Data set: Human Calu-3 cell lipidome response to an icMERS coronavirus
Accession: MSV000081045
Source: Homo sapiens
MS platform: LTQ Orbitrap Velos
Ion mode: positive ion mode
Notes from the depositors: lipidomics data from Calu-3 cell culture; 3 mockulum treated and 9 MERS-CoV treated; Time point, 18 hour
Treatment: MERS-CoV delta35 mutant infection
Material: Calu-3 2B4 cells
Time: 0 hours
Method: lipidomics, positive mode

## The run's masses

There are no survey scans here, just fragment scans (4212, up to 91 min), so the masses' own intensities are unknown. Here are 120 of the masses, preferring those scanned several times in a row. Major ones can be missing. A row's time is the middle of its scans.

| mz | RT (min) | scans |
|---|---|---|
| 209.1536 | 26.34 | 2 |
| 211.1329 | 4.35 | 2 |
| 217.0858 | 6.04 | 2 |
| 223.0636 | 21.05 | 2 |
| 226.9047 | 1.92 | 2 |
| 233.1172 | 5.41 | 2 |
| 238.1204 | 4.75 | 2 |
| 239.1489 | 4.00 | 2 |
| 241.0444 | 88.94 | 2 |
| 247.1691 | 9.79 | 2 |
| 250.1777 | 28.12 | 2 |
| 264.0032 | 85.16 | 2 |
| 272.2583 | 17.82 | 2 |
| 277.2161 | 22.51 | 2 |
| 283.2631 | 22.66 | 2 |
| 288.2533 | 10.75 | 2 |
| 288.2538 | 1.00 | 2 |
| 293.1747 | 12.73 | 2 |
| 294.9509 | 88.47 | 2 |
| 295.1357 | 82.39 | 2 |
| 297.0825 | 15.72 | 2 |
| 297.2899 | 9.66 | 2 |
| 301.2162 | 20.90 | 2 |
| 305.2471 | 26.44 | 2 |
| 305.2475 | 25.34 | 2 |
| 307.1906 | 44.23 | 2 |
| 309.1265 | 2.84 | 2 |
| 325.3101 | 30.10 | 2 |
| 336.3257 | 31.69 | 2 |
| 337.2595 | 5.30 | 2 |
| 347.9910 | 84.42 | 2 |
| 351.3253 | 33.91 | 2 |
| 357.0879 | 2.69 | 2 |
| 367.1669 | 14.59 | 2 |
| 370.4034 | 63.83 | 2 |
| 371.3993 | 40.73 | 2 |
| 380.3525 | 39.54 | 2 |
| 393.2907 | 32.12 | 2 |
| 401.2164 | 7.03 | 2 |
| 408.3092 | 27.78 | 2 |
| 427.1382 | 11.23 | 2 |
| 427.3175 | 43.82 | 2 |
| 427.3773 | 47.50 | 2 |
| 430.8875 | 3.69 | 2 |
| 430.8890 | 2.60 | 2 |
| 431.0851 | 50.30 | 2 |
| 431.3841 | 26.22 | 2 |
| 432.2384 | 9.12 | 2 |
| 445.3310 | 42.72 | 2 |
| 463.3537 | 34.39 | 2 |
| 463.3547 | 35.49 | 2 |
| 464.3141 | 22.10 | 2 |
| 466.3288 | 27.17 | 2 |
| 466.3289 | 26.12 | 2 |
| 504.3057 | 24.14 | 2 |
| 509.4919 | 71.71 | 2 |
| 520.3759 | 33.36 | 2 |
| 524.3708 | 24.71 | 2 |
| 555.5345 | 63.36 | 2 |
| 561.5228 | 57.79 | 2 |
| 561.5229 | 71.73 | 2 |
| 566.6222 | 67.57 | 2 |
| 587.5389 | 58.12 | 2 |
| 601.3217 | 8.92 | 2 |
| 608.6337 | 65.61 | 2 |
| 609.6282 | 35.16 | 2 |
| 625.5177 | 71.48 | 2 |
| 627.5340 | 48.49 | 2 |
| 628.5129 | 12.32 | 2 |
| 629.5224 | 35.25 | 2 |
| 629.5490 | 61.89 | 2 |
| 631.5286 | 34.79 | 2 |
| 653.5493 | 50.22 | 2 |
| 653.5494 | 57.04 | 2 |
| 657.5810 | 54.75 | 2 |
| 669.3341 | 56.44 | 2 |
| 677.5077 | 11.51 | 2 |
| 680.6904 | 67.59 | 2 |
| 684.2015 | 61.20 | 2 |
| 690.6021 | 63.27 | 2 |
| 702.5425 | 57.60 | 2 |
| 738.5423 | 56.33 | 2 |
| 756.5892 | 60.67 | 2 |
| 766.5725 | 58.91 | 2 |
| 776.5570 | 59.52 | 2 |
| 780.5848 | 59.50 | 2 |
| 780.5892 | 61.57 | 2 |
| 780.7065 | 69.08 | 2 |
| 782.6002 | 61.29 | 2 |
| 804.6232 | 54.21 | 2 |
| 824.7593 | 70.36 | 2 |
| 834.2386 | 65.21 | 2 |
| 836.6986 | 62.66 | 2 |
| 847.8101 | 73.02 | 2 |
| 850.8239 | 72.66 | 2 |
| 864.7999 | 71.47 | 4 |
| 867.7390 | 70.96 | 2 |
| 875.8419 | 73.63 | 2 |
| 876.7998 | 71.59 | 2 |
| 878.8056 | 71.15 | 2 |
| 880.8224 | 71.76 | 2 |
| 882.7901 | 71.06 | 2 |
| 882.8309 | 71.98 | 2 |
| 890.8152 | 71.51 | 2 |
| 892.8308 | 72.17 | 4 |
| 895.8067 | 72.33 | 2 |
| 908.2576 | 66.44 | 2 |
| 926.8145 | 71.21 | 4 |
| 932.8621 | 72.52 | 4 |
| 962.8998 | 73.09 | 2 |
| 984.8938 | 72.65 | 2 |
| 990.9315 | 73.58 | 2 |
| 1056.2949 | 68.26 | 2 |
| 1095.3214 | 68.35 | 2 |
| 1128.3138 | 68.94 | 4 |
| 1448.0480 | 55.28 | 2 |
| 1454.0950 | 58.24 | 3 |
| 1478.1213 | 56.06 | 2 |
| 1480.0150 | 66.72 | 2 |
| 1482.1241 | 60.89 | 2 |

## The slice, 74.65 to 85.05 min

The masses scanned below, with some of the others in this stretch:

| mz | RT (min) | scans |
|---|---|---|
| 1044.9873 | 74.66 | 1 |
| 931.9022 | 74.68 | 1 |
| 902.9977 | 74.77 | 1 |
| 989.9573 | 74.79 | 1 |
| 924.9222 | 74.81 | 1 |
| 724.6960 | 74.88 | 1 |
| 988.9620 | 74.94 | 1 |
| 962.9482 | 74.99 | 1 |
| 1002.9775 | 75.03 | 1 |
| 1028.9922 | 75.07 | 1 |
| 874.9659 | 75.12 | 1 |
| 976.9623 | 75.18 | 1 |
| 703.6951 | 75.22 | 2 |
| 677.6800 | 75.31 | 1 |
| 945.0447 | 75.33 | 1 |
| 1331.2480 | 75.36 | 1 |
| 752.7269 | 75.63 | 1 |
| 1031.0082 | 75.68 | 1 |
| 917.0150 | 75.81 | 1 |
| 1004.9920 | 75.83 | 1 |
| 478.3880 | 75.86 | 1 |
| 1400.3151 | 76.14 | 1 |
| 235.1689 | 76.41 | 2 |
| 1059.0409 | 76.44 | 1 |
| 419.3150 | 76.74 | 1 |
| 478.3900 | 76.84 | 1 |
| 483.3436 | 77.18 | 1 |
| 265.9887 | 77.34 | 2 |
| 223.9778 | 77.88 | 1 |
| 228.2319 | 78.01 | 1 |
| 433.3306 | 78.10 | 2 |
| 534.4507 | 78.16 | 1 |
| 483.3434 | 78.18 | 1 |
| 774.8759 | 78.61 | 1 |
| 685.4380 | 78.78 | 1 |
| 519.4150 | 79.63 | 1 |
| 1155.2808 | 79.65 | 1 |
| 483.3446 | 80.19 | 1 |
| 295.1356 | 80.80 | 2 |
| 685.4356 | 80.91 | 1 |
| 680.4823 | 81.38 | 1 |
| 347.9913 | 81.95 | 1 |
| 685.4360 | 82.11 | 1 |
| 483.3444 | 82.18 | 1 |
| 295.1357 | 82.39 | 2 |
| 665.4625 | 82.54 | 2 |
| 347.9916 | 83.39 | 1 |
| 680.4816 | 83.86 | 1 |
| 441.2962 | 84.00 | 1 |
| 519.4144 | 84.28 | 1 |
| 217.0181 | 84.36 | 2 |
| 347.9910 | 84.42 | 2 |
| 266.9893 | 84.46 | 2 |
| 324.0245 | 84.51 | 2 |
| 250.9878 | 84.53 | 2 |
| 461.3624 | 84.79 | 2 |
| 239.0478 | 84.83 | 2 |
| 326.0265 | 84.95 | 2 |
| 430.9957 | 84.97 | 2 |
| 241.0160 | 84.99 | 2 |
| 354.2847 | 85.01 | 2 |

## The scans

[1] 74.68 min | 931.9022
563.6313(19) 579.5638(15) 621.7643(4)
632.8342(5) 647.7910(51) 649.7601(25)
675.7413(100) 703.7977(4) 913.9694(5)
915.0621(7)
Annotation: Best ion formula, uncertain: C61H119O5+. A better scan would help confirm this.

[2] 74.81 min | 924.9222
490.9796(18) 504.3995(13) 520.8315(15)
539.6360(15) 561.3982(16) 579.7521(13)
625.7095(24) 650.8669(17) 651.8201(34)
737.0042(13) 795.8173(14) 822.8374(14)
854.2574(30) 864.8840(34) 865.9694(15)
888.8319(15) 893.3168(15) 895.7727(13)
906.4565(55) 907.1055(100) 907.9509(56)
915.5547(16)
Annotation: Best ion formula, uncertain: C59H120NO5+. The selected precursor is its M+2 isotope peak.

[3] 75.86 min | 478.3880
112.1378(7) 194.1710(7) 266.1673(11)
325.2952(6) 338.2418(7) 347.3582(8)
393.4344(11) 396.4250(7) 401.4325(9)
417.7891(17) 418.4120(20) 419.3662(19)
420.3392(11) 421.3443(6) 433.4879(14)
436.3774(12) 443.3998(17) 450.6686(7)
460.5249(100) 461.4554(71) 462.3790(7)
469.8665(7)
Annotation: Best ion formula, uncertain: C29H52NO4+. Some main peaks are unassigned, so the spectrum may be mixed.

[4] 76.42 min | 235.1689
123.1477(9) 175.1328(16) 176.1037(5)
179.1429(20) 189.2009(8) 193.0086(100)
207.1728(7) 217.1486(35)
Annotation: Best ion formula, uncertain: C15H23O2+. Some main peaks are unassigned, so the spectrum may be mixed.

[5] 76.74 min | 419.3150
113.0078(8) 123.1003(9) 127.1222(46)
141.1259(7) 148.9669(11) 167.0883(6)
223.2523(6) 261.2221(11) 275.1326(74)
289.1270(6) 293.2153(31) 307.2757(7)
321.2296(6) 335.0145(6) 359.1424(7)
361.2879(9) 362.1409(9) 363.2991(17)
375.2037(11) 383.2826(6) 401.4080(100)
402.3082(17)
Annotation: Best ion formula, uncertain: C26H43O4+. Some main peaks are unassigned, so the spectrum may be mixed.

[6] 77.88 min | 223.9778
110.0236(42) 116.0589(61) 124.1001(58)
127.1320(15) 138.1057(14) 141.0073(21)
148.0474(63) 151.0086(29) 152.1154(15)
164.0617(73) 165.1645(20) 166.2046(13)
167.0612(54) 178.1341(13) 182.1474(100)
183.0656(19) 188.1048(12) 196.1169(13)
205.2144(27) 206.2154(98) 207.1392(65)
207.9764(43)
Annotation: No confident formula. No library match.

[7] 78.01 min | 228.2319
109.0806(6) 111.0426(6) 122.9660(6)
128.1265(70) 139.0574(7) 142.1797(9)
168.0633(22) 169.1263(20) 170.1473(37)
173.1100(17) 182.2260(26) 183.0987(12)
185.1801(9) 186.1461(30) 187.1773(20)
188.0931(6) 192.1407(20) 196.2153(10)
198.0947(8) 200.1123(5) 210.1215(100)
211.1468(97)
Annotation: Best ion formula, uncertain: C14H30NO+. Some main peaks are unassigned, so the spectrum may be mixed.

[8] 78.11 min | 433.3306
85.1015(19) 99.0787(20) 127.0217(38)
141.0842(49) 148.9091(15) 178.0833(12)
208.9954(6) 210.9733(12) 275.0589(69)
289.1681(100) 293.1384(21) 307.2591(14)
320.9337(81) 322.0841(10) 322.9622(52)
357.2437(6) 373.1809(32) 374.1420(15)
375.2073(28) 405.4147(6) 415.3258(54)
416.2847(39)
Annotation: Best ion formula, uncertain: C27H45O4+. Some main peaks are unassigned, so the spectrum may be mixed.

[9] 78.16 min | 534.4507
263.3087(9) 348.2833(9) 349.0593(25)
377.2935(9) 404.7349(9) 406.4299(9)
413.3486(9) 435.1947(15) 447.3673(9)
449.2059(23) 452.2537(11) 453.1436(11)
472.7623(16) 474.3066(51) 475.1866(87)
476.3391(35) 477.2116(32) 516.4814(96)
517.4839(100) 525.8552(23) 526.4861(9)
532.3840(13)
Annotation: Best ion formula, uncertain: C33H60NO4+. A better scan would help confirm this.

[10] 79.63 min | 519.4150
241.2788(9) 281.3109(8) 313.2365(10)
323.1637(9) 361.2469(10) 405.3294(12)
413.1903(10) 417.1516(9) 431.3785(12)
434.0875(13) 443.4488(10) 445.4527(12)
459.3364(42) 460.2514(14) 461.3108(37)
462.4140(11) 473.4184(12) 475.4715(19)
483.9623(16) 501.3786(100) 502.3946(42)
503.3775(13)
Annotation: Best ion formula, uncertain: C31H55N2O4+.

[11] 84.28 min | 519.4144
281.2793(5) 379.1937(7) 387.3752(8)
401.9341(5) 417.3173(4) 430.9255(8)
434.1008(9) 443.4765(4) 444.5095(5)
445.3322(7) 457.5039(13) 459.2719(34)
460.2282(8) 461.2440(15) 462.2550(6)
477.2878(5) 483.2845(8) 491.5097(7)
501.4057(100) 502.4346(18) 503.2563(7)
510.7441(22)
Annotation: Best ion formula, uncertain: C31H55N2O4+.

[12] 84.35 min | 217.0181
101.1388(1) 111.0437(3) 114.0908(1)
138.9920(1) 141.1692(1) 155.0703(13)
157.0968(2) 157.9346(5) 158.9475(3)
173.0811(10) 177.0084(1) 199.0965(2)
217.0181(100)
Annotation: Small ions: 111.0437 C6H7O2+. No confident formula. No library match.

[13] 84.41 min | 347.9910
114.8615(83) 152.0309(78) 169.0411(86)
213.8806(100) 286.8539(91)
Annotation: Reads as inorganic or metal-containing ion. (p = 0.65)

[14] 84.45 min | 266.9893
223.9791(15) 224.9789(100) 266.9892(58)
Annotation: Reads as inorganic or metal-containing ion. (p = 0.80)

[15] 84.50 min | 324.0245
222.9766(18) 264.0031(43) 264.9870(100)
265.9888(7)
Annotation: Precursor loses C2H4O2 to 264.0031. Formula candidates: C8H16KNO8P+, score 0.37. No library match.

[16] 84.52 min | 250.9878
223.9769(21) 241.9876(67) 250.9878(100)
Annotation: Reads as inorganic or metal-containing ion. (p = 0.80)

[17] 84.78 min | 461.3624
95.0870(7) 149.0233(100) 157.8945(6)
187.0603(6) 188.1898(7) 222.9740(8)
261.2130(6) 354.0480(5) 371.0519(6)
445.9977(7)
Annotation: Best ion formula, uncertain: C29H49O4+. (p = 0.59).
Peak formulas, by exact mass:
m/z 149.0233 C8H5O3+
Structure candidates for C29H48O4 [M+H]+, most likely first:
1-O-decyl 2-O-undecyl benzene-1,2-dicarboxylate, CCCCCCCCCCCOC(=O)c1ccccc1C(=O)OCCCCCCCCCC: 0.17
1-O-decyl 2-O-(9-methyldecyl) benzene-1,2-dicarboxylate, CCCCCCCCCCOC(=O)c1ccccc1C(=O)OCCCCCCCCC(C)C: 0.05
1-O-hexadecyl 2-O-(3-methylbutyl) benzene-1,2-dicarboxylate, CCCCCCCCCCCCCCCCOC(=O)c1ccccc1C(=O)OCCC(C)C: 0.04
CCCCCCCCCCCCCCOC(=O)c1ccccc1C(=O)OC(C)CCC(C)C: 0.03
2-O-(8-methylnonyl) 1-O-undecyl benzene-1,2-dicarboxylate, CCCCCCCCCCCOC(=O)c1ccccc1C(=O)OCCCCCCCC(C)C: 0.03
something else: 0.68

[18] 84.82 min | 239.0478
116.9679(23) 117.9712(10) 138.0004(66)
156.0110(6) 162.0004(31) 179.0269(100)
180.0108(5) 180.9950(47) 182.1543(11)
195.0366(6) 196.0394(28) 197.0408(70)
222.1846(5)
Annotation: Likely formula C10H10N2O3S ([M+H]+, ion C10H11N2O3S+). A better scan would help confirm this. (p = 0.72).
Peak formulas, by exact mass:
m/z 180.9950 C8H5O3S+ loss of C2H6N2
m/z 180.0108 C8H6NO2S+ loss of C2H5NO
m/z 179.0269 C8H7N2OS+ loss of C2H4O2
m/z 156.0110 C6H6NO2S+ loss of C4H5NO
m/z 138.0004 C6H4NOS+ loss of C4H7NO2

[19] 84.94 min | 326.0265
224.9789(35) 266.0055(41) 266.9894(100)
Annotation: Precursor loses C2H4O2 to 266.0055. Formula candidates: C14H7F3NO5+, score 0.36; C12H12N3O4S2+, score 0.17. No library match.

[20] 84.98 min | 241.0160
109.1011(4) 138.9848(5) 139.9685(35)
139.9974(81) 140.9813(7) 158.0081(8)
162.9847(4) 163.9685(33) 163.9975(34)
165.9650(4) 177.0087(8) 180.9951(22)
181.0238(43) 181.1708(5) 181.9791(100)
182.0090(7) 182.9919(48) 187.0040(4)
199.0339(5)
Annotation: Likely calcium adduct ion: CaC4H13N2O5S+. (p = 0.69)

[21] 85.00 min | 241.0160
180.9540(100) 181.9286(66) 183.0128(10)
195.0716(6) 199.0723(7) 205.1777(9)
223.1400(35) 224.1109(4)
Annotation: Reads as inorganic or metal-containing ion. (p = 0.80)

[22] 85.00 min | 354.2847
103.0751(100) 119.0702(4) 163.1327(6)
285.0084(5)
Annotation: Best ion formula, uncertain: C17H40NO6+. (p = 0.68). Class: Organooxygen compounds.
Peak formulas, by exact mass:
m/z 163.1327 C8H19O3+ loss of C9H21NO3
m/z 119.0702 C5H11O3+
m/z 103.0751 C5H11O2+
Structure candidates for C17H36O6 [M+NH4]+, most likely first:
CCCCOCCOCCOCOCCOCCOCCCC: 0.47
something else: 0.53

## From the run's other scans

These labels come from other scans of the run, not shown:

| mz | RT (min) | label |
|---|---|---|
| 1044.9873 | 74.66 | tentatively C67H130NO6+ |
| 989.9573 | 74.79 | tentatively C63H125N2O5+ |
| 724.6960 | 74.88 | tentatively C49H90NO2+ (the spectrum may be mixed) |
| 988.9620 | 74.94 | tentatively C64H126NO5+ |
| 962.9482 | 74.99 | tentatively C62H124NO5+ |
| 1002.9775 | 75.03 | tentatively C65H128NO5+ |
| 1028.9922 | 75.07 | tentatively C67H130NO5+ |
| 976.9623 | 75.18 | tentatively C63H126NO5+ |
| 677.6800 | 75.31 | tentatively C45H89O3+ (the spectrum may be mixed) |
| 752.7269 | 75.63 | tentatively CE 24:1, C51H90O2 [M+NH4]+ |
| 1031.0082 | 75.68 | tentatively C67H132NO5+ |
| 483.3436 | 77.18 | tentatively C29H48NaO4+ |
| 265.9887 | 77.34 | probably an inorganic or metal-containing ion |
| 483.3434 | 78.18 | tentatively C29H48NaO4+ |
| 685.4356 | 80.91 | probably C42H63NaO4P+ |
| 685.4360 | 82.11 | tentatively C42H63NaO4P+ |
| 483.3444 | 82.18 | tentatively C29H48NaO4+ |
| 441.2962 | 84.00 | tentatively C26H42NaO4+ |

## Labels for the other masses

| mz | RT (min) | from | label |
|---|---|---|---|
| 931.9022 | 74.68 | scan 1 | tentatively C61H119O5+ |
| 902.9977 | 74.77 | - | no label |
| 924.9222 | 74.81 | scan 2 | perhaps an isotope peak of C59H120NO5+ |
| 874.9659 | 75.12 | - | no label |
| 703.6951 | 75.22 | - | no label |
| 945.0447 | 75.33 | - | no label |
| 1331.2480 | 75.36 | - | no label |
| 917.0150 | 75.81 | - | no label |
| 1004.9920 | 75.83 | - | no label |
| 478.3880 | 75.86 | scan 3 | tentatively C29H52NO4+ (the spectrum may be mixed) |
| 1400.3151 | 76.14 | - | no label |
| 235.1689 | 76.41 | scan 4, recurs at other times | tentatively C15H23O2+ (the spectrum may be mixed) (perhaps background, or a peak's tail) |
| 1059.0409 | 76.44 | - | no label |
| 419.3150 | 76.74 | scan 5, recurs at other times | tentatively C26H43O4+ (the spectrum may be mixed) (perhaps background, or a peak's tail) |
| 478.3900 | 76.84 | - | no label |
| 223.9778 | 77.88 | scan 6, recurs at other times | no label (perhaps background, or a peak's tail) |
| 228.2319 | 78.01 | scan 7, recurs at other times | tentatively C14H30NO+ (the spectrum may be mixed) (perhaps background, or a peak's tail) |
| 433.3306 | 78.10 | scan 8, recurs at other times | tentatively C27H45O4+ (the spectrum may be mixed) (perhaps background, or a peak's tail) |
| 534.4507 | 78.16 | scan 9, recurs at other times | tentatively C33H60NO4+ (perhaps background, or a peak's tail) |
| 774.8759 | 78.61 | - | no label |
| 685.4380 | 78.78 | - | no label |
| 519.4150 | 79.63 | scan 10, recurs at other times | tentatively C31H55N2O4+ (perhaps background, or a peak's tail) |
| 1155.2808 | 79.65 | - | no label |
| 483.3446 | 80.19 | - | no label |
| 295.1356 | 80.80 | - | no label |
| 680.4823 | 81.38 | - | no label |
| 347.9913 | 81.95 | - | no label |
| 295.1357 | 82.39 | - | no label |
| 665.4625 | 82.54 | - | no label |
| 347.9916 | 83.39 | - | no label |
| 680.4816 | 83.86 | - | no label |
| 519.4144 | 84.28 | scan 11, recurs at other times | tentatively C31H55N2O4+ (perhaps background, or a peak's tail) |
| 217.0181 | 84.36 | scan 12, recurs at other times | no label (perhaps background, or a peak's tail) |
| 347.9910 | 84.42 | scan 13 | probably an inorganic or metal-containing ion |
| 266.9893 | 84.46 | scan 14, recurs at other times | probably an inorganic or metal-containing ion (perhaps background, or a peak's tail) |
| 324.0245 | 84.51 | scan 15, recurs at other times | no label (perhaps background, or a peak's tail) |
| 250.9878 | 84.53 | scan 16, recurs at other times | probably an inorganic or metal-containing ion (perhaps background, or a peak's tail) |
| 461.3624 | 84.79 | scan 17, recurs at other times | tentatively C29H49O4+ (perhaps background, or a peak's tail) |
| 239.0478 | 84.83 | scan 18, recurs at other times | probably C10H10N2O3S [M+H]+ (perhaps background, or a peak's tail) |
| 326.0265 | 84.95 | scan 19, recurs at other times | no label (perhaps background, or a peak's tail) |
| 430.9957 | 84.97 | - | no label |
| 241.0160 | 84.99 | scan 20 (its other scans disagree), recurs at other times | probably a calcium adduct ion (perhaps background, or a peak's tail) |
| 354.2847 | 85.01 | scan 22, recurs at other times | tentatively C17H40NO6+ (perhaps background, or a peak's tail) |